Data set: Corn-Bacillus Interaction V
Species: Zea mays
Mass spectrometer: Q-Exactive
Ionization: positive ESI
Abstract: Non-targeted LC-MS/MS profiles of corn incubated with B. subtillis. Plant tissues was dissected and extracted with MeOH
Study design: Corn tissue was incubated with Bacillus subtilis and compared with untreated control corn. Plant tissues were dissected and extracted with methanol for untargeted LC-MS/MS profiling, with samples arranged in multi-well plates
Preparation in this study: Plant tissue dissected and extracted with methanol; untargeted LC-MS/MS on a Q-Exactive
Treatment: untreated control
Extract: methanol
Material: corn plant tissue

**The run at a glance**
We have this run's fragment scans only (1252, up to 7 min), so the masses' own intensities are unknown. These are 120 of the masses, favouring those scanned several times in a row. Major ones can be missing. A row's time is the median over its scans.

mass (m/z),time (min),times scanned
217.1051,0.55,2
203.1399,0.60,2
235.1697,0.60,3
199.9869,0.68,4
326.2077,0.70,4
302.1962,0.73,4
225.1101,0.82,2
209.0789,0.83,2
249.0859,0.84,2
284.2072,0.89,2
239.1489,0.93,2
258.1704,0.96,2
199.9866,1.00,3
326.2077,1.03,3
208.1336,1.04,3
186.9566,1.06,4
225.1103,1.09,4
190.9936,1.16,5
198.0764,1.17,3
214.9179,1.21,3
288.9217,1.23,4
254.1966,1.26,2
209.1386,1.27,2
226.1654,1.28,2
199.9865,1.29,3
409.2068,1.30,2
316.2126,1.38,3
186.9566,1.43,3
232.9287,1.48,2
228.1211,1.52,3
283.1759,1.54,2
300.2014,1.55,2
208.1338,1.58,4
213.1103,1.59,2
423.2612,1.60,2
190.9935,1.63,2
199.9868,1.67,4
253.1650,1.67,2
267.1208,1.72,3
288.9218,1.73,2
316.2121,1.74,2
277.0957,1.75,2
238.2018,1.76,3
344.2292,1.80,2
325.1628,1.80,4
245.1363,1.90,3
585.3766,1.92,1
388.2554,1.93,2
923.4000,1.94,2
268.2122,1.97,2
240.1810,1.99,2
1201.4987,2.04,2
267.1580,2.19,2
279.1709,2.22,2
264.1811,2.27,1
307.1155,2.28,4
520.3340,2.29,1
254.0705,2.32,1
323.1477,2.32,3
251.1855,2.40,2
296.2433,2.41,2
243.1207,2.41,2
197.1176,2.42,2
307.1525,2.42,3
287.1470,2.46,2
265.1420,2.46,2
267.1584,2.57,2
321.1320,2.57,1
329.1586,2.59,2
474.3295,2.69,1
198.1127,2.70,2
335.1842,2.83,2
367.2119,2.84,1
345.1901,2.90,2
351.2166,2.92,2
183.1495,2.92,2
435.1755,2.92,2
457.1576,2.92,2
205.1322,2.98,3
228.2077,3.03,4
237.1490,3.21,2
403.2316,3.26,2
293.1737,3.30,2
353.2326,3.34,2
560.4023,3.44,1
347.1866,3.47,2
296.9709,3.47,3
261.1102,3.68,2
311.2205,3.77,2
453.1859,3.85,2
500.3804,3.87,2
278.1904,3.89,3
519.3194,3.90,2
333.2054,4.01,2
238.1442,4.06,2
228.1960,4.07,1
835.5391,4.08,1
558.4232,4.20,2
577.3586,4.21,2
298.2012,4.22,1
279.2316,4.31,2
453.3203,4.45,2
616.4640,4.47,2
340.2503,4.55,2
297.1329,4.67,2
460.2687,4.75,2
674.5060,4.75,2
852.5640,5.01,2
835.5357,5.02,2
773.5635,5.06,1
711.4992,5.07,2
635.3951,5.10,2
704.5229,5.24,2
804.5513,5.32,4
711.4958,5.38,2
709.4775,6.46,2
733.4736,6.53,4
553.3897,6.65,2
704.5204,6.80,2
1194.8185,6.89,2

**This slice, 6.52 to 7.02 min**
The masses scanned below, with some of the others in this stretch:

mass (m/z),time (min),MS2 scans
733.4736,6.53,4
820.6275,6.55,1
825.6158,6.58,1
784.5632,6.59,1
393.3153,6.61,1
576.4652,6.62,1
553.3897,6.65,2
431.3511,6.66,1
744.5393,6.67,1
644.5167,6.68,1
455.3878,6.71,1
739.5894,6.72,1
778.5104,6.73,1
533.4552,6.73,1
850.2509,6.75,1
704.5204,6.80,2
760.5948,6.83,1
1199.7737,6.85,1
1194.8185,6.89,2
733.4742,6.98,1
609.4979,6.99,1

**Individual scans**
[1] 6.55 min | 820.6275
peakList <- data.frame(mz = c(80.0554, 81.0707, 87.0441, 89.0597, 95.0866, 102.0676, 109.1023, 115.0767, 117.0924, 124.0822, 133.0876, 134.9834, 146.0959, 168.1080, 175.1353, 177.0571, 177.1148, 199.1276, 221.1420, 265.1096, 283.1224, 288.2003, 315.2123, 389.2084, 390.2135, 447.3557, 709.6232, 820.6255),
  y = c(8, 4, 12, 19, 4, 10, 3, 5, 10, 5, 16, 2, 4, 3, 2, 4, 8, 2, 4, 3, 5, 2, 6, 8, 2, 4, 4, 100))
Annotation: Best ion formula, uncertain: C48H87NO7P+. A better scan would help confirm this. (p = 0.77).
Fragment ions:
m/z 820.6255 C48H87NO7P+ (precursor)
m/z 389.2084 C19H34O6P+
m/z 315.2123 C24H27+
m/z 265.1096 C17H15NO2+•
m/z 221.1420 C13H19NO2+•
m/z 177.0571 C13H7N+•
m/z 146.0959 C10H12N+
m/z 134.9834 C3H4O4P+
m/z 87.0441 C4H7O2+
m/z 81.0707 C6H9+

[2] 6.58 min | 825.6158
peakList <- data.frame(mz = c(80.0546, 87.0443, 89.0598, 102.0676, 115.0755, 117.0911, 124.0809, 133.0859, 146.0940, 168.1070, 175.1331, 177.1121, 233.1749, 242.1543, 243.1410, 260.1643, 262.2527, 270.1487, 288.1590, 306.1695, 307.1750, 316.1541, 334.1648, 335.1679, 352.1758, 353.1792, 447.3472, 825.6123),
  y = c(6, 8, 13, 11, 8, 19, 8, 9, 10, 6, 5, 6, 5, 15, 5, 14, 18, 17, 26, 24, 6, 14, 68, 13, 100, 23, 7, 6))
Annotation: Small ions: 115.0755 C6H11O2+, 89.0598 C4H9O2+, 87.0443 C4H7O2+. Formula: undetermined. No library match.

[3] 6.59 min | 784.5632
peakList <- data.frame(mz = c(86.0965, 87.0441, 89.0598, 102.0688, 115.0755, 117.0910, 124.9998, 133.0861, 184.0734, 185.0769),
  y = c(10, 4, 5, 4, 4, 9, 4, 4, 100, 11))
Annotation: Small ions: 89.0598 C4H9O2+, 86.0965 C5H12N+. Formula: undetermined. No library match.

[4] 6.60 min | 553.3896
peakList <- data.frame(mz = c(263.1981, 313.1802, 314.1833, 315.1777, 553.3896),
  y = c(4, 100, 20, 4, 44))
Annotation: Ion C30H58NaO5S+, likely [M+Na]+ of C30H58O5S; structure open. (p = 0.71).
Ranked candidates for C30H58O5S [M+Na]+:
Didodecyl 3,3'-sulphinylbispropionate, CCCCCCCCCCCCOC(=O)CC[S+]([O-])CCC(=O)OCCCCCCCCCCCC: 37%
other: 63%
Fragment ions:
m/z 553.3896 C30H58NaO5S+ (precursor)
m/z 313.1802 C15H30NaO3S+
m/z 263.1981 C15H28NaO2+

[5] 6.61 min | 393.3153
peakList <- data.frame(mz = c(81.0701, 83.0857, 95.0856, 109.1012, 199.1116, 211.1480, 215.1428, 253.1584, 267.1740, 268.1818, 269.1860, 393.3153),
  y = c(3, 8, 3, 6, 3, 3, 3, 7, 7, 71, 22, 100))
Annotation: Best ion formula, uncertain: C28H41O+. A better scan would help confirm this. (p = 0.74).
Ranked candidates for C28H40O [M+H]+:
Ergosta-4,6,8(14),22-tetraen-3-one, CC(C)C(C)C=CC(C)C1CCC2=C3C=CC4=CC(=O)CCC4(C)C3CCC21C: 33%
other: 67%
Fragment ions:
m/z 393.3153 C28H41O+ (precursor)
m/z 268.1818 C19H24O+•
m/z 267.1740 C19H23O+
m/z 253.1584 C18H21O+
m/z 215.1428 C15H19O+
m/z 211.1480 C16H19+
m/z 199.1116 C14H15O+
m/z 109.1012 C8H13+
m/z 95.0856 C7H11+
m/z 83.0857 C6H11+
m/z 81.0701 C6H9+

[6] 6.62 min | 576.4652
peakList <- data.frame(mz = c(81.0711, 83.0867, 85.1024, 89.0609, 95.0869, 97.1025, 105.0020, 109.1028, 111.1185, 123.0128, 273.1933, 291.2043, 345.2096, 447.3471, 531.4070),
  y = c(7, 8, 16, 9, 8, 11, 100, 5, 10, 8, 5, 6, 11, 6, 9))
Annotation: Best ion formula, uncertain: C32H66NO5S+. A better scan would help confirm this. Much of the strong signal is not assigned to this ion.

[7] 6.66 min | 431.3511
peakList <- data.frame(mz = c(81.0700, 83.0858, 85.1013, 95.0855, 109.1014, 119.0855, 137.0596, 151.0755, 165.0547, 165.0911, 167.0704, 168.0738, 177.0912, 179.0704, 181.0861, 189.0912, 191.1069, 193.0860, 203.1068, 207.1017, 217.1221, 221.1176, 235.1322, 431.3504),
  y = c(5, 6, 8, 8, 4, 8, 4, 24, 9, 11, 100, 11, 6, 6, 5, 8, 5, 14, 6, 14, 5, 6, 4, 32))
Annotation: Ion C28H47O3+, likely [M+H]+ of C28H46O3; structure open. (p = 0.74).
Ranked candidates for C28H46O3 [M+H]+:
CC(=CCC1=C(O)C(C)=C(C)C(=O)C1=O)CCCC(C)CCCC(C)CCCC(C)C: 25%
CC1=C(C)C2=C(CCC(C)(CCCC(C)CCCC(C)CCCC(C)C)O2)C(=O)C1=O: 19%
2-hexadecyl-2,7,8-trimethyl-3,4-dihydrochromene-5,6-dione, CCCCCCCCCCCCCCCCC1(C)CCC2=C(O1)C(C)=C(C)C(=O)C2=O: 3%
other: 53%
Fragment ions:
m/z 431.3504 C28H47O3+ (precursor)
m/z 235.1322 C14H19O3+
m/z 221.1176 C13H17O3+
m/z 217.1221 C14H17O2+
m/z 207.1017 C12H15O3+
m/z 203.1068 C13H15O2+
m/z 193.0860 C11H13O3+
m/z 191.1069 C12H15O2+
m/z 189.0912 C12H13O2+
m/z 181.0861 C10H13O3+
m/z 179.0704 C10H11O3+
m/z 177.0912 C11H13O2+
m/z 167.0704 C9H11O3+
m/z 165.0911 C10H13O2+
m/z 165.0547 C9H9O3+
m/z 151.0755 C9H11O2+
m/z 137.0596 C8H9O2+
m/z 119.0855 C9H11+
m/z 109.1014 C8H13+
m/z 95.0855 C7H11+
m/z 85.1013 C6H13+
m/z 83.0858 C6H11+
m/z 81.0700 C6H9+

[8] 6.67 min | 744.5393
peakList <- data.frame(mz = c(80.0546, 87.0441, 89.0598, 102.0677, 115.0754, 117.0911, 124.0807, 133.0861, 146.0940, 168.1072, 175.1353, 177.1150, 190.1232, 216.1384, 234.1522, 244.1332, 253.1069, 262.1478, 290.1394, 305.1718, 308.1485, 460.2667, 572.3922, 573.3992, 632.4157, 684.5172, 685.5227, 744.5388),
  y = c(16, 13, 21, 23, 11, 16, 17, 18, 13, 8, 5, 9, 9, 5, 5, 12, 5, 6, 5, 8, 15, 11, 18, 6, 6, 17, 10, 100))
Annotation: Losses from the precursor: C2H4O2 to 684.5172. Small ions: 89.0598 C4H9O2+, 87.0441 C4H7O2+. Formula: undetermined. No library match.

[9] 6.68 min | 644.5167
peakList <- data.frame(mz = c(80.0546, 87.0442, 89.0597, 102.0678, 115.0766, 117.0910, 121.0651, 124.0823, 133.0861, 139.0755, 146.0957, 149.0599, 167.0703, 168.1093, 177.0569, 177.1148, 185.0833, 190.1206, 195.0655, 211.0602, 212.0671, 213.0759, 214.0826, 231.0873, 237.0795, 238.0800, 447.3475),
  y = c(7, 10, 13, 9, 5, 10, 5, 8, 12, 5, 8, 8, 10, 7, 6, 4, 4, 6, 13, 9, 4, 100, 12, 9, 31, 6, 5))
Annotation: Small ions: 146.0957 C10H12N+, 133.0861 C6H13O3+, 89.0597 C4H9O2+, 87.0442 C4H7O2+. Formula: undetermined. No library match.

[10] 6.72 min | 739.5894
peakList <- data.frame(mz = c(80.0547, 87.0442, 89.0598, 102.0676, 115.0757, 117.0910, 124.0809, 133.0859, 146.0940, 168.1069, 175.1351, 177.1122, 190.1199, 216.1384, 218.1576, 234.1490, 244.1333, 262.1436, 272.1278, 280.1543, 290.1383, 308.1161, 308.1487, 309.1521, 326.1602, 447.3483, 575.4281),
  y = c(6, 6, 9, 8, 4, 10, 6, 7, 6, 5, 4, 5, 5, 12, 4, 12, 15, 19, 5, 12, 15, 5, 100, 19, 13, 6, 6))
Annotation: Small ions: 89.0598 C4H9O2+, 87.0442 C4H7O2+. Formula: undetermined. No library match.

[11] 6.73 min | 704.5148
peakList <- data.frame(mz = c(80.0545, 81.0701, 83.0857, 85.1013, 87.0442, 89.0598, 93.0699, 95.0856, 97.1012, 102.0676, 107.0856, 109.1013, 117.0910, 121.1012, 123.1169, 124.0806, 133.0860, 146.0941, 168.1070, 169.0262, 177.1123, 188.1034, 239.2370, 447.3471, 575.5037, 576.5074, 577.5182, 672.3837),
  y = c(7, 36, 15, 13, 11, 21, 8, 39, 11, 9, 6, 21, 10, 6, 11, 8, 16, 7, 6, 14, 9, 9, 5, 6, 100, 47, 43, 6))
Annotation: Small ions: 123.1169 C9H15+, 121.1012 C9H13+, 109.1013 C8H13+, 107.0856 C8H11+, 97.1012 C7H13+, 95.0856 C7H11+, 93.0699 C7H9+, 89.0598 C4H9O2+, 87.0442 C4H7O2+, 85.1013 C6H13+, 83.0857 C6H11+, 81.0701 C6H9+. Formula: undetermined. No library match.

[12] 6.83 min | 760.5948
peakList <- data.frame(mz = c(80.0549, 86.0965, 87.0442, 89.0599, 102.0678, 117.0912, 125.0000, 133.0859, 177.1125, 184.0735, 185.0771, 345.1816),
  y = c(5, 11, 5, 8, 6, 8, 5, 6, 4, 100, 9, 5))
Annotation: Small ions: 117.0912 C6H13O2+, 89.0599 C4H9O2+, 87.0442 C4H7O2+, 86.0965 C5H12N+. Formula: undetermined. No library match.

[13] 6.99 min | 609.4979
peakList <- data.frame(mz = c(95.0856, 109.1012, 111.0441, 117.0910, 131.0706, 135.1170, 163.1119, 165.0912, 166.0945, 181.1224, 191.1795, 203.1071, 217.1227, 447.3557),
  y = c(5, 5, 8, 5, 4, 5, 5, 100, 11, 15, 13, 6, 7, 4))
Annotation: Small ions: 135.1170 C10H15+, 95.0856 C7H11+. Formula: undetermined. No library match.

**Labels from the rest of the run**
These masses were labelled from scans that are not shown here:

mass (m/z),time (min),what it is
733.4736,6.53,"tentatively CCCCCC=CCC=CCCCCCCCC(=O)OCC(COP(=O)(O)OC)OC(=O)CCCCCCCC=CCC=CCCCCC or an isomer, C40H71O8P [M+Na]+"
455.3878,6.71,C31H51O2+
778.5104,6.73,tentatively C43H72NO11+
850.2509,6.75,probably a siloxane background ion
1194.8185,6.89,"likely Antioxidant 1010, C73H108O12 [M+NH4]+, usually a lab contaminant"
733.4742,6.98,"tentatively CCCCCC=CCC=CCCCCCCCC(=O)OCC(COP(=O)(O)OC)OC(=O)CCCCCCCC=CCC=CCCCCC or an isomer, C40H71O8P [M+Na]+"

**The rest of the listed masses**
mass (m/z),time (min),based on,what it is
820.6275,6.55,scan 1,tentatively C48H87NO7P+
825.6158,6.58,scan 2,unassigned
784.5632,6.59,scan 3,unassigned
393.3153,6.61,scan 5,tentatively C28H41O+
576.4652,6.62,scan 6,tentatively C32H66NO5S+ (the spectrum may be mixed)
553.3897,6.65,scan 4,probably C30H58O5S [M+Na]+
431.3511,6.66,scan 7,probably C28H46O3 [M+H]+
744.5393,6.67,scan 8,unassigned
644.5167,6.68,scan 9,unassigned
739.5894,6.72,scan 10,unassigned
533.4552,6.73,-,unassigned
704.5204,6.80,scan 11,unassigned
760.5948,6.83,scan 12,unassigned
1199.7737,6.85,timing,"probably [M+Na]+ of the molecule that gives 1194.8185 (likely Antioxidant 1010), usually a lab contaminant"
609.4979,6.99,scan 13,unassigned

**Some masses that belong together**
- At 6.89 min, 2 masses probably come from one molecule, likely Antioxidant 1010 (C73H108O12), usually a lab contaminant: 1194.8185 [M+NH4]+ and 1199.7737 [M+Na]+.